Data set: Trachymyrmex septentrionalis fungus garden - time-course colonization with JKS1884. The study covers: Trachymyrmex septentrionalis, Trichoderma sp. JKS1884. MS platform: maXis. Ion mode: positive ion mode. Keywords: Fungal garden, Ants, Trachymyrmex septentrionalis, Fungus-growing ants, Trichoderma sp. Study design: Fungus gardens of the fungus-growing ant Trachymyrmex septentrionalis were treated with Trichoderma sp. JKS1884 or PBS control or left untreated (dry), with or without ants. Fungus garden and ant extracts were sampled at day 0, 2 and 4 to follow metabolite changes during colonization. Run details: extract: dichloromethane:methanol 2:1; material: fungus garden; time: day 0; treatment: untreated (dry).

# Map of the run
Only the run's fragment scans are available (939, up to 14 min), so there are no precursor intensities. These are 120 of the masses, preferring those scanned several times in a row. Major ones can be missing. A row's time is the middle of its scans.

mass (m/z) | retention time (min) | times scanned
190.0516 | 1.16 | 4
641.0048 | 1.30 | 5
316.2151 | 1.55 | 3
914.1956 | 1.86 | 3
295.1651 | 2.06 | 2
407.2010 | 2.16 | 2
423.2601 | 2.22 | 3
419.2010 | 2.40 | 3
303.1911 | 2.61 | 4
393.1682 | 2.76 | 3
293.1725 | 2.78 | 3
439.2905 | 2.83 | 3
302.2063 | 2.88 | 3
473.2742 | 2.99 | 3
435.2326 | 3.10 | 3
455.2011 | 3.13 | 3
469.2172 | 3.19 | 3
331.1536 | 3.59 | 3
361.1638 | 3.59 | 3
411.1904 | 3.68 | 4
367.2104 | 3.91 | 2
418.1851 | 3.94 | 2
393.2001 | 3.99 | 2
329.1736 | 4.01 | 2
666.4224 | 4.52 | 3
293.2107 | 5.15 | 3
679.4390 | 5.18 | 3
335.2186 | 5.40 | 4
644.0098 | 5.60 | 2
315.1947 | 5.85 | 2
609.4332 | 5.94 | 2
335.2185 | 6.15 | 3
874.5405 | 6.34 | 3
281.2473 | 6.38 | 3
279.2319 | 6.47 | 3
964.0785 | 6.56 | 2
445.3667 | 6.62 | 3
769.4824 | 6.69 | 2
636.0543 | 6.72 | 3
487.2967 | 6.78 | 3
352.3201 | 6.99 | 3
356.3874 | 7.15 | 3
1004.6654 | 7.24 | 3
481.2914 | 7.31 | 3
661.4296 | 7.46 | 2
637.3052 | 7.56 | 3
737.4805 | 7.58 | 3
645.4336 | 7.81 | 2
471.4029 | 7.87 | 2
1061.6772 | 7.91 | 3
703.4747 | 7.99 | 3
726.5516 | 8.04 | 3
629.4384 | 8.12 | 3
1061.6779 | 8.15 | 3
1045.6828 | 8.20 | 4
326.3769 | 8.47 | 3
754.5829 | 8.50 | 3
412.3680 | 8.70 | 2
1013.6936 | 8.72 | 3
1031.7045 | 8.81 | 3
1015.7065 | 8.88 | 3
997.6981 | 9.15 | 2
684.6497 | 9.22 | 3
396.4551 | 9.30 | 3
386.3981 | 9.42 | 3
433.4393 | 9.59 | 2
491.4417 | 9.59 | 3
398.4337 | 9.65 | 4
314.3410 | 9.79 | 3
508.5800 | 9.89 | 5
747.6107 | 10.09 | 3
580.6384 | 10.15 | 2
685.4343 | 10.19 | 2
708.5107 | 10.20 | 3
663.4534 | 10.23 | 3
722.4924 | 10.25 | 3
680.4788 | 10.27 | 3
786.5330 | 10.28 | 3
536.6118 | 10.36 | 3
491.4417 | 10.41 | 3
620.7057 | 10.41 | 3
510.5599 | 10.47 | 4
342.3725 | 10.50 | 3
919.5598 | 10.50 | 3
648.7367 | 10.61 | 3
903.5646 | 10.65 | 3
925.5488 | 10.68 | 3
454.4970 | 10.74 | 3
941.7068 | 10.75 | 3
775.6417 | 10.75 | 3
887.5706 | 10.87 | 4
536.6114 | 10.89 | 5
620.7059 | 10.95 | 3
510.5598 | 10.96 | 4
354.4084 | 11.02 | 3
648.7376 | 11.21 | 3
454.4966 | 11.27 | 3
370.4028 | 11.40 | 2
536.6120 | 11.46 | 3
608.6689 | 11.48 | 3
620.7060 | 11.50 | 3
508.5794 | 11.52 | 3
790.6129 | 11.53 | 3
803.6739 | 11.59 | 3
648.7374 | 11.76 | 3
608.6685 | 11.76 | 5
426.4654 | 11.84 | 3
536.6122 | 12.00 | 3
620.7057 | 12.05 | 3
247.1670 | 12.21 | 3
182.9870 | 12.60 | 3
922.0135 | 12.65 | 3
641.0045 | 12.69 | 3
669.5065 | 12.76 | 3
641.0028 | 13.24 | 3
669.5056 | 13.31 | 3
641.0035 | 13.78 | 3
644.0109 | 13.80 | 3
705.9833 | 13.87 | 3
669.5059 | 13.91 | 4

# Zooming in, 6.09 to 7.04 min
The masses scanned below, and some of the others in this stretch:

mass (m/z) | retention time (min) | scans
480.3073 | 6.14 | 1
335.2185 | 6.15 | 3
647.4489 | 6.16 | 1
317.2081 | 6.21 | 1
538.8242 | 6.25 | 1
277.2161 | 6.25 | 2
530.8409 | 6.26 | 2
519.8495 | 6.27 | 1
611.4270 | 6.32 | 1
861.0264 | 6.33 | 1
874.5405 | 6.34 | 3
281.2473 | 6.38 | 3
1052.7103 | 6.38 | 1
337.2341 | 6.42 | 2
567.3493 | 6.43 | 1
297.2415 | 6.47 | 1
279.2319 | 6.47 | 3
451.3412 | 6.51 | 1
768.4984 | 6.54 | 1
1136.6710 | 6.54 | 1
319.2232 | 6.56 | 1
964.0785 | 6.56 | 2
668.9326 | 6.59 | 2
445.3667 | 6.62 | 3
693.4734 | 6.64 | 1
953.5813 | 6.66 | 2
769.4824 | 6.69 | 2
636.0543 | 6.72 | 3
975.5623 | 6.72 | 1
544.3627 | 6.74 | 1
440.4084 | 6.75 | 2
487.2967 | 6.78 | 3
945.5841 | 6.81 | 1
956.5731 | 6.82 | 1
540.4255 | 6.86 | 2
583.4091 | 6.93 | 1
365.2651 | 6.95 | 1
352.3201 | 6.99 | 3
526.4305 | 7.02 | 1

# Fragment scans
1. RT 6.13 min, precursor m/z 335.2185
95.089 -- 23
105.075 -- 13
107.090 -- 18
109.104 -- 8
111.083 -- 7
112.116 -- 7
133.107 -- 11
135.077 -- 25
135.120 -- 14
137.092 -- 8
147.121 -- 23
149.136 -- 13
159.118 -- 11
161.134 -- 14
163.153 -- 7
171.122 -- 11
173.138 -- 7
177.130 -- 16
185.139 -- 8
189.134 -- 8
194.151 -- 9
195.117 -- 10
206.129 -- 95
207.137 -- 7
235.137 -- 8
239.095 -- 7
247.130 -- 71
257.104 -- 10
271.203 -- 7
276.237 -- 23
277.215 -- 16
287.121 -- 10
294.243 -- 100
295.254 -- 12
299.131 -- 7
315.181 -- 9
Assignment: Tentative composition C18H32NaO4+. A better scan would help confirm this. Much of the strong signal is not assigned to this ion.

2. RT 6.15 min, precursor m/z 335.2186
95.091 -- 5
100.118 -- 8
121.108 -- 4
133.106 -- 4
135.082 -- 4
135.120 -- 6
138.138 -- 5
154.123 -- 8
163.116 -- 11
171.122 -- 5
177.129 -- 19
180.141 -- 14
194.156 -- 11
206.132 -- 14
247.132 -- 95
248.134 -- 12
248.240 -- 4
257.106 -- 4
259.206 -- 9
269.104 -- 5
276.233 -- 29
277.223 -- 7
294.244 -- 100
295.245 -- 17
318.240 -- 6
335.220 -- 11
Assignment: Tentative composition C18H32NaO4+. A better scan would help confirm this. Much of the strong signal is not assigned to this ion.

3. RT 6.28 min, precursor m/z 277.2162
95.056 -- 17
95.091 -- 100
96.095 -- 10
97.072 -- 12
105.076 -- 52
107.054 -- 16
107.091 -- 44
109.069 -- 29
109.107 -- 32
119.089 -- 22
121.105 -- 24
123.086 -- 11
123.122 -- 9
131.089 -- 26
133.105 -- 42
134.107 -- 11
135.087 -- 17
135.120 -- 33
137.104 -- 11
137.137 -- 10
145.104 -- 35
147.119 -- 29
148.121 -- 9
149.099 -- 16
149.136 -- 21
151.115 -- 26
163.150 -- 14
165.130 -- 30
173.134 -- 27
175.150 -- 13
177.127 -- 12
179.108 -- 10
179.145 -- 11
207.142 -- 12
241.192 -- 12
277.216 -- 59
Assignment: The ion is C18H29O2+. A better scan would help confirm this. Much of the strong signal is not assigned to this ion.

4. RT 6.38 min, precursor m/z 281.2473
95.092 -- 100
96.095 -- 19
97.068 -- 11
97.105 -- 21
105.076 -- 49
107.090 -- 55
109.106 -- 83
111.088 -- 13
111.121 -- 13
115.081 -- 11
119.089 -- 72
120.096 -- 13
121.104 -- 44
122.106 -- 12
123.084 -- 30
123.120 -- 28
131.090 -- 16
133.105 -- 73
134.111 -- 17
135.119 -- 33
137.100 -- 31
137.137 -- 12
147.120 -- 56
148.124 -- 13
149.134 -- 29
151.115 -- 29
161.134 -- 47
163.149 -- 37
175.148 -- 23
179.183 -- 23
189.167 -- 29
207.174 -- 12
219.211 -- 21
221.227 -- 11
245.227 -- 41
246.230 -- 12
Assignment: The ion is C18H33O2+. A better scan would help confirm this. Much of the strong signal is not assigned to this ion.

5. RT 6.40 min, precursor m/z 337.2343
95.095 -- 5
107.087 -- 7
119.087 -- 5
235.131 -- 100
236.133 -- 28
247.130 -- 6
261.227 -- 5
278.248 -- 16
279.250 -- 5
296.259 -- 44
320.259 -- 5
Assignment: Tentatively Dibutyl sebacate, CCCCOC(=O)CCCCCCCCC(=O)OCCCC (C18H34O4, [M+Na]+). Confidence 0.57.
Candidates for C18H34O4 [M+Na]+, with the chance of each: Dibutyl sebacate, CCCCOC(=O)CCCCCCCCC(=O)OCCCC, p=57% | none of these, p=43%
Fragment ions: 119.087: C9H11+ | 235.131: C12H20NaO3+ (C6H14O lost)

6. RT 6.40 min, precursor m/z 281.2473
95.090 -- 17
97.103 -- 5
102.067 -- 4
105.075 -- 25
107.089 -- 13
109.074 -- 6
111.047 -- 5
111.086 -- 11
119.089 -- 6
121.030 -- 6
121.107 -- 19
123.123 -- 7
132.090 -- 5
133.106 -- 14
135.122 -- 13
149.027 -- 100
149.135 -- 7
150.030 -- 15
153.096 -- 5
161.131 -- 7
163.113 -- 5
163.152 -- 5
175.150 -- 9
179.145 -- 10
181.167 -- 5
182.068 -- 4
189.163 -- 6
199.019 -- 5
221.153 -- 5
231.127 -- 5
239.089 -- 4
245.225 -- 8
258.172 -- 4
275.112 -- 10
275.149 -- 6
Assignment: Tentative composition C18H33O2+. Much of the strong signal is not assigned to this ion.

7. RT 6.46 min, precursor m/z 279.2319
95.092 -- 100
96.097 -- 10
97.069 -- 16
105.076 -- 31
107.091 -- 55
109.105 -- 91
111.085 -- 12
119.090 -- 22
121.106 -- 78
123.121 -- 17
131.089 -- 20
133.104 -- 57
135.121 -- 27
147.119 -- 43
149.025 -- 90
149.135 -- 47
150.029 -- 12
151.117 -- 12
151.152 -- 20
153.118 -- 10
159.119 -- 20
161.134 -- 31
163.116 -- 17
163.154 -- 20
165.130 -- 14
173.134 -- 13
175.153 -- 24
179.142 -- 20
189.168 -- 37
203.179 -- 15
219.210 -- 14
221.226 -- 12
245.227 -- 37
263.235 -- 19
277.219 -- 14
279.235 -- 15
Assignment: The ion is C18H31O2+. Much of the strong signal is not assigned to this ion.

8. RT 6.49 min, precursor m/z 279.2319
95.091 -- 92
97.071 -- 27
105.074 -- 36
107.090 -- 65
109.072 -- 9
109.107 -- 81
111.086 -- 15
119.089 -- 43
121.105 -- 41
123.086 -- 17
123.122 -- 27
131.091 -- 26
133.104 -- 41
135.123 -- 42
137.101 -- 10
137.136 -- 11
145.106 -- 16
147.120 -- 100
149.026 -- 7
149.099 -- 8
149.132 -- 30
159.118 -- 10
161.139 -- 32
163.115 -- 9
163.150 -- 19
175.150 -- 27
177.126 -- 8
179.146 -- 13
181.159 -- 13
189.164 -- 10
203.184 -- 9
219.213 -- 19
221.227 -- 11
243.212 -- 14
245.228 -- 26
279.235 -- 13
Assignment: The ion is C18H31O2+. A better scan would help confirm this. Much of the strong signal is not assigned to this ion.

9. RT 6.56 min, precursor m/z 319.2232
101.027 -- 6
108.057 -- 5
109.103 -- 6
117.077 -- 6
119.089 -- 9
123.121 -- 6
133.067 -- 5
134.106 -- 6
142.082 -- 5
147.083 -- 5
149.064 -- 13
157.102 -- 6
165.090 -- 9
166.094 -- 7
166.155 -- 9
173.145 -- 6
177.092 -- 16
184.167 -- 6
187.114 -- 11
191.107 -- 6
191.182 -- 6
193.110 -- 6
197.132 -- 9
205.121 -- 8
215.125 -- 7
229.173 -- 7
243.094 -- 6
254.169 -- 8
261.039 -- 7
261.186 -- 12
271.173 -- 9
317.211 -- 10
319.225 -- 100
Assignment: Tentative composition C18H32NaO3+. This ion alone may not settle the call.

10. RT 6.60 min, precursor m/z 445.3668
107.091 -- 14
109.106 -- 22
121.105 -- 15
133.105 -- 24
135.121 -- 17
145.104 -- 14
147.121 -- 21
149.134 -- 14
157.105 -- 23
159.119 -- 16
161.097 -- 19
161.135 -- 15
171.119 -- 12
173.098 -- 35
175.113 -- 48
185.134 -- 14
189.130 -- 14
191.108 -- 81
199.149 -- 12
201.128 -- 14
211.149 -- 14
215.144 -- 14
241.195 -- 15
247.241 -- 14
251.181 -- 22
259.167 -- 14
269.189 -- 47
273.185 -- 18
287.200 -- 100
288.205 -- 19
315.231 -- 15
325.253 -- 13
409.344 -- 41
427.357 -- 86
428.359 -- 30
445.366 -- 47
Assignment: Tentative composition C29H49O3+. A better scan would help confirm this. Confidence 0.90.
Candidates for C29H48O3 [M+H]+, with the chance of each: COCC(C)CCC1(C)OC2CC3C4CC=C5CC(O)CCC5(C)C4CCC3(C)C2C1C, p=15% | none of these, p=85%
Fragment ions: 159.119: C12H15+ | 161.097: C11H13O+ | 173.098: C12H13O+ | 175.113: C12H15O+ | 185.134: C14H17+ | 191.108: C12H15O2+ | 199.149: C15H19+ | 201.128: C14H17O+ | 211.149: C16H19+ | 215.144: C15H19O+ | 241.195: C18H25+ | 273.185: C18H25O2+ (C11H24O lost) | 287.200: C19H27O2+ (C10H22O lost) | 427.357: C29H47O2+ (H2O lost) | 445.366: precursor

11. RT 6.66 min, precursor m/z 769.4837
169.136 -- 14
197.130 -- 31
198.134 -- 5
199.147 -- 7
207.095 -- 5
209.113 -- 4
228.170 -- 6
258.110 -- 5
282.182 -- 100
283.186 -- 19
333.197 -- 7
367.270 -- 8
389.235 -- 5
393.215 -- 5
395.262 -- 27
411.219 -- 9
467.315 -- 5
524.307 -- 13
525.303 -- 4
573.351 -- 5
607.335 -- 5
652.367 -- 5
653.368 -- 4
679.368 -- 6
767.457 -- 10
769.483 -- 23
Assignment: Tentative composition C36H65N8O10+. Confidence 0.60.
Fragment ions: 197.130: C10H17N2O2+ | 282.182: C14H24N3O3+ | 333.197: C22H25N2O+ | 573.351: C27H49N4O9+ (C9H16N4O lost) | 607.335: C30H47N4O9+ (C6H18N4O lost) | 652.367: C30H50N7O9+ (C6H15NO lost) | 653.368: C29H49N8O9+ (C7H16O lost) | 769.483: precursor

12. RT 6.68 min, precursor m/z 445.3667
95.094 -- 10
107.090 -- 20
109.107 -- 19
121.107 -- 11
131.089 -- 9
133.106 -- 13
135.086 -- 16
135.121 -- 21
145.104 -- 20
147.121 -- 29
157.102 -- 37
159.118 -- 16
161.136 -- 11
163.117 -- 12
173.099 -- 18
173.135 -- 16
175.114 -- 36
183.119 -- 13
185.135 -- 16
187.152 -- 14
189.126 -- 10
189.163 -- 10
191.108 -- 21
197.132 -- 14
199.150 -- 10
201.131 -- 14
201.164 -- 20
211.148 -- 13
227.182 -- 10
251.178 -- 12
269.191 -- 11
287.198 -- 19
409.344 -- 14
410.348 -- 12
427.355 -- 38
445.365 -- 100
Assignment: Small ions: 159.118 C12H15+, 157.102 C12H13+.

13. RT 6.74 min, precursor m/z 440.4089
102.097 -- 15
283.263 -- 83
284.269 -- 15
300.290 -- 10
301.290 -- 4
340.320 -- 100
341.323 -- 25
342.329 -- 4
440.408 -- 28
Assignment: The ion is C27H54NO3+. A better scan would help confirm this.

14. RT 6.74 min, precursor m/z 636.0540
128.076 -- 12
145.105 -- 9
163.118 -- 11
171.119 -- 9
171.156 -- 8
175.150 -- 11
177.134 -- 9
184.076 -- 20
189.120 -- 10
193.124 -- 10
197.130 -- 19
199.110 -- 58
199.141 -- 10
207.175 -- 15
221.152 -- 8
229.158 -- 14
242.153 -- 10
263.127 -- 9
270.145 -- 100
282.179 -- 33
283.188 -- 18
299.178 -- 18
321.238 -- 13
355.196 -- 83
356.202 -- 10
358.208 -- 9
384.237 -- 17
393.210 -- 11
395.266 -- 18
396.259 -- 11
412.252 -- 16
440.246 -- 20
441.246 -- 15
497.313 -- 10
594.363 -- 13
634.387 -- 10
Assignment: Small ions: 171.119 C13H15+.

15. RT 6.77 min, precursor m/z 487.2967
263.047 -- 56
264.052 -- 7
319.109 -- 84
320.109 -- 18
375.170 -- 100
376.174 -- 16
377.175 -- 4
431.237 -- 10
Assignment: The ion is C29H44O4P+. A better scan would help confirm this.

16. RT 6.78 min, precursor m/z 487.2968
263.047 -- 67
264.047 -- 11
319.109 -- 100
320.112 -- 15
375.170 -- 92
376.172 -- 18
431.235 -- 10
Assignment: Tentatively CC(C)(C)c1cc2c(c(C(C)(C)C)c1)OP(=O)(O)Oc1c(cc(C(C)(C)C)cc1C(C)(C)C)C2 (C29H43O4P, [M+H]+). A better scan would help confirm this. Confidence 0.53.
Candidates for C29H43O4P [M+H]+, with the chance of each: CC(C)(C)c1cc2c(c(C(C)(C)C)c1)OP(=O)(O)Oc1c(cc(C(C)(C)C)cc1C(C)(C)C)C2, p=53% | none of these, p=47%
Fragment ions: 263.047: C13H12O4P+ | 319.109: C17H20O4P+ (C12H24 lost) | 431.235: C25H36O4P+ (C4H8 lost)

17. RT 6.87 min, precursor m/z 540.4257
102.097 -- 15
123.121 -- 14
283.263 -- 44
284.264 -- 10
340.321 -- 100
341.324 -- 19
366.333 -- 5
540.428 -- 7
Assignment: Tentative composition C31H58NO6+. A better scan would help confirm this. Confidence 0.80.
Fragment ions: 283.263: C18H35O2+ | 340.321: C21H42NO2+ | 540.428: precursor

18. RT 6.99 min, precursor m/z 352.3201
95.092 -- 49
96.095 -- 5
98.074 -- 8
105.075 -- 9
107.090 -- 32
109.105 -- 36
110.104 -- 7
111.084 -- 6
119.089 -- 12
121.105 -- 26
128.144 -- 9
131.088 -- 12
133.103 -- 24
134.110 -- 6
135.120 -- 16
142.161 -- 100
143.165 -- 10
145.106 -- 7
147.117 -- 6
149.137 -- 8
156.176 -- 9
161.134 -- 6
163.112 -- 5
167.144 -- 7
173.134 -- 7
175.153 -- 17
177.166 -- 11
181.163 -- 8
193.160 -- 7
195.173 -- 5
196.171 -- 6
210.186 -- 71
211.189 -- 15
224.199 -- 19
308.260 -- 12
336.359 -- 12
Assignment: The ion is C22H42NO2+. A better scan would help confirm this. Much of the strong signal is not assigned to this ion.

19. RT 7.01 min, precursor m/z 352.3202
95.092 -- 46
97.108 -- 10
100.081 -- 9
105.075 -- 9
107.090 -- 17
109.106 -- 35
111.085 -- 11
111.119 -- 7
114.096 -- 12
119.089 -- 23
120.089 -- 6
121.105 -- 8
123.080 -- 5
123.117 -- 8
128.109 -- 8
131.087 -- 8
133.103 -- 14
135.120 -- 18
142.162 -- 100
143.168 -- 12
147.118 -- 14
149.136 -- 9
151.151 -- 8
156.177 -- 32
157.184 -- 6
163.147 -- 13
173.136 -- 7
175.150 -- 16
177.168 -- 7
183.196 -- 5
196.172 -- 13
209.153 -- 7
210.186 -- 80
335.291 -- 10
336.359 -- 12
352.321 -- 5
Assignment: The ion is C22H42NO2+. A better scan would help confirm this. Much of the strong signal is not assigned to this ion.

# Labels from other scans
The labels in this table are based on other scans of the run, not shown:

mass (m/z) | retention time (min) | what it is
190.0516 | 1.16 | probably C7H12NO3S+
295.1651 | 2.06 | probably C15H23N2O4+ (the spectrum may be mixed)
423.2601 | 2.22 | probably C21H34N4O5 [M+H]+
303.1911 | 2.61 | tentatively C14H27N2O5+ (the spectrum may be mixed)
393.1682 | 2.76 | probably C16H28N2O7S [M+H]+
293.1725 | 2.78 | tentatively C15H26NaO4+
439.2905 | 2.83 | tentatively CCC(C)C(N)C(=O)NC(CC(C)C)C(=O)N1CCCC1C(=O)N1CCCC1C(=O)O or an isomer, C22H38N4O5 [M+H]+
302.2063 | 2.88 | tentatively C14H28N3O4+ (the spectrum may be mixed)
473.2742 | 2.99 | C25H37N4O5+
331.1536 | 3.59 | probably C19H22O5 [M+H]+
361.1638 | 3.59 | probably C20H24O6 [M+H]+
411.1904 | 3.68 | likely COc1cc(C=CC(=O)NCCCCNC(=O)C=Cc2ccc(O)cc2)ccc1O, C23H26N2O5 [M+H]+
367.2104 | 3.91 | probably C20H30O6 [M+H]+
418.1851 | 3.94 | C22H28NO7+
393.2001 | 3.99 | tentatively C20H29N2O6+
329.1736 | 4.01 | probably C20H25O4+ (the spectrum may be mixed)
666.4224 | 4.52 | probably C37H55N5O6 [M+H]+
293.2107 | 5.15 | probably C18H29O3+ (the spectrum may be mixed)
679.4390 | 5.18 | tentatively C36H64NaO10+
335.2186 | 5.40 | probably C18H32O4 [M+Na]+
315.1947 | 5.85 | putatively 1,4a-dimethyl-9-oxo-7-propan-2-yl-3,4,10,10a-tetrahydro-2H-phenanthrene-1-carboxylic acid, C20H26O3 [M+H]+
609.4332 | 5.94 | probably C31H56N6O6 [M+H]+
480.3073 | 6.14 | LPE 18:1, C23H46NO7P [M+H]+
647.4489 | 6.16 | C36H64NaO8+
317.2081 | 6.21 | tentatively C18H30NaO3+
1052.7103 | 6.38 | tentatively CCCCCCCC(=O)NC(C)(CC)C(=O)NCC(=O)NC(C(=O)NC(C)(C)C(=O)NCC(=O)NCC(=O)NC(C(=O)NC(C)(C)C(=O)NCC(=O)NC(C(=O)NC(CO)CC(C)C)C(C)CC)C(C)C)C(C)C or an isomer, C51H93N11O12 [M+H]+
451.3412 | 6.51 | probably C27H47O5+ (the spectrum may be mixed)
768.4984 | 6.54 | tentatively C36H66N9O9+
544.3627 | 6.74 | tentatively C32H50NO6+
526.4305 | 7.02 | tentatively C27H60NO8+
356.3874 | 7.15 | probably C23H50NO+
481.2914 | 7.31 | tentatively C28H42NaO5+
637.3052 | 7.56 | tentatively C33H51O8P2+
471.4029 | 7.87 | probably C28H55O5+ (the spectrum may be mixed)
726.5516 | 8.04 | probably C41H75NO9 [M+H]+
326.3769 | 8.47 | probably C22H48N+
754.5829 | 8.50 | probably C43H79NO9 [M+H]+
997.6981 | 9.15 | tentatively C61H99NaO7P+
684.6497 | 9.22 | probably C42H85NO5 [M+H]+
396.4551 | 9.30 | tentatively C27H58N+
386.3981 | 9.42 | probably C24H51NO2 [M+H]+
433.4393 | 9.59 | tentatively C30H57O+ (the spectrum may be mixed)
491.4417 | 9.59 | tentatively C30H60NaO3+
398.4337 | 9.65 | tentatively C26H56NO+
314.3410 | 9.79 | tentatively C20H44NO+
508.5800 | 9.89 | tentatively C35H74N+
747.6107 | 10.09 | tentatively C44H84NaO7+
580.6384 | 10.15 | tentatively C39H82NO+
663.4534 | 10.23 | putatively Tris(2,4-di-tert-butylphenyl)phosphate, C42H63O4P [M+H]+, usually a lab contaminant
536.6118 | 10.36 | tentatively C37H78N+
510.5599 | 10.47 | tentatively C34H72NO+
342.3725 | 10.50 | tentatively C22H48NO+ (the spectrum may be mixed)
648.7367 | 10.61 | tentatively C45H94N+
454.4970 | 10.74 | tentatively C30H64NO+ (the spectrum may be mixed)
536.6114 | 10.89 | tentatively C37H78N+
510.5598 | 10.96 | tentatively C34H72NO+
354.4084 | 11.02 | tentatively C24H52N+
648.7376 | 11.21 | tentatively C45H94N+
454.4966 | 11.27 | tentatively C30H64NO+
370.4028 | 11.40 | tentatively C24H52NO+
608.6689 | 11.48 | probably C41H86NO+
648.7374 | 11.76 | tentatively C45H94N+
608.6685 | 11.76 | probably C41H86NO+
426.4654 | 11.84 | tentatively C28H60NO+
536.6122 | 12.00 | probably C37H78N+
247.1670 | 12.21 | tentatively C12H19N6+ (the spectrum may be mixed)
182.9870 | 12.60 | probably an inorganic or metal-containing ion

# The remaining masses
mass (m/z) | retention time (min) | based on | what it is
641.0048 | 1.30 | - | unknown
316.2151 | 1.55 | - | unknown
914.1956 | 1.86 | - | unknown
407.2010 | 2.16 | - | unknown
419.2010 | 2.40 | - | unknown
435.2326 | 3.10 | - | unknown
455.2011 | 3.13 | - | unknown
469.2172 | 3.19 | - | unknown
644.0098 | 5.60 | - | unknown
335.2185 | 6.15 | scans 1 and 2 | tentatively C18H32NaO4+ (the spectrum may be mixed)
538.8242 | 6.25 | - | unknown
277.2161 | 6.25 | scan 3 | probably C18H29O2+ (the spectrum may be mixed)
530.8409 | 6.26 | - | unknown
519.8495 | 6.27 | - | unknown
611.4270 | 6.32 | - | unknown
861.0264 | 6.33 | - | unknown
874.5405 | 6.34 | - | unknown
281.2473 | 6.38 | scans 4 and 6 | probably C18H33O2+ (the spectrum may be mixed)
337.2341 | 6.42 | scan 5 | tentatively Dibutyl sebacate, C18H34O4 [M+Na]+, usually a lab contaminant
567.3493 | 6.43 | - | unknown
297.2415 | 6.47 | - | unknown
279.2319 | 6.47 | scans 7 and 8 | probably C18H31O2+ (the spectrum may be mixed)
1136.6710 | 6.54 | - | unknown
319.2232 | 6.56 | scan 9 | tentatively C18H32NaO3+
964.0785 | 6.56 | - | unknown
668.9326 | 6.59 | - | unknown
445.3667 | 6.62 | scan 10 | tentatively C29H49O3+
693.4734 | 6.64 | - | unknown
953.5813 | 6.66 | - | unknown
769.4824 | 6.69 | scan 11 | tentatively C36H65N8O10+
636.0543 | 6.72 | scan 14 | unknown
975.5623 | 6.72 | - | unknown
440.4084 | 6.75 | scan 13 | probably C27H54NO3+
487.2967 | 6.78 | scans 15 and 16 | tentatively CC(C)(C)c1cc2c(c(C(C)(C)C)c1)OP(=O)(O)Oc1c(cc(C(C)(C)C)cc1C(C)(C)C)C2, C29H43O4P [M+H]+, usually a lab contaminant
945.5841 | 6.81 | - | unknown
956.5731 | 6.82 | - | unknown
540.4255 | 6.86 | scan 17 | tentatively C31H58NO6+
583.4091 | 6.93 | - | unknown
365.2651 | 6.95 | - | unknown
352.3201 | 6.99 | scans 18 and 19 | probably C22H42NO2+ (the spectrum may be mixed)
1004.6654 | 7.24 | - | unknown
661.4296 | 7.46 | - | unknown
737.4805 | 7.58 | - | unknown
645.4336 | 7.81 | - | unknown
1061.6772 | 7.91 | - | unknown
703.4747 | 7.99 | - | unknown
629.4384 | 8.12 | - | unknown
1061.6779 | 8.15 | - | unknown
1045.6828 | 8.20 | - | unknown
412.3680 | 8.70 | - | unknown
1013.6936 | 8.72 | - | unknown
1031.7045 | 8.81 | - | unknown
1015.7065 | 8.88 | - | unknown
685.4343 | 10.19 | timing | probably [M+Na]+ of the molecule that gives 663.4534 (putatively Tris(2,4-di-tert-butylphenyl)phosphate), usually a lab contaminant
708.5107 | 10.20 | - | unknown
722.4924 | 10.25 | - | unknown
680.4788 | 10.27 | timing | probably [M+NH4]+ of the molecule that gives 663.4534 (putatively Tris(2,4-di-tert-butylphenyl)phosphate), usually a lab contaminant
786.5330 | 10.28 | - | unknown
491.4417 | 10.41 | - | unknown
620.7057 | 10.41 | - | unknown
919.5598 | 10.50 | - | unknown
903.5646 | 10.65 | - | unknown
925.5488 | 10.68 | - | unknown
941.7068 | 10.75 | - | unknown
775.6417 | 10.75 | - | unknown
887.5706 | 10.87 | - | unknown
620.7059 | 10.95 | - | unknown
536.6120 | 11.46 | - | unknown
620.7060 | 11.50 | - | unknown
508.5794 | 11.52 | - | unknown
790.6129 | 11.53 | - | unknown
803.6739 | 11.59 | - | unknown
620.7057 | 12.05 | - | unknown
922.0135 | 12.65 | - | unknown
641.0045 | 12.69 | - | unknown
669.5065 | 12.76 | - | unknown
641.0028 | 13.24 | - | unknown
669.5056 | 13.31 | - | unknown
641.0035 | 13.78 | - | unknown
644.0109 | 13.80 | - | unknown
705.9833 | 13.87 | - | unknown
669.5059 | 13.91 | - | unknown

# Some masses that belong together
- At 10.23 min, 3 masses probably come from one molecule, putatively Tris(2,4-di-tert-butylphenyl)phosphate (C42H63O4P), usually a lab contaminant: 663.4534 [M+H]+, 685.4343 [M+Na]+ and 680.4788 [M+NH4]+.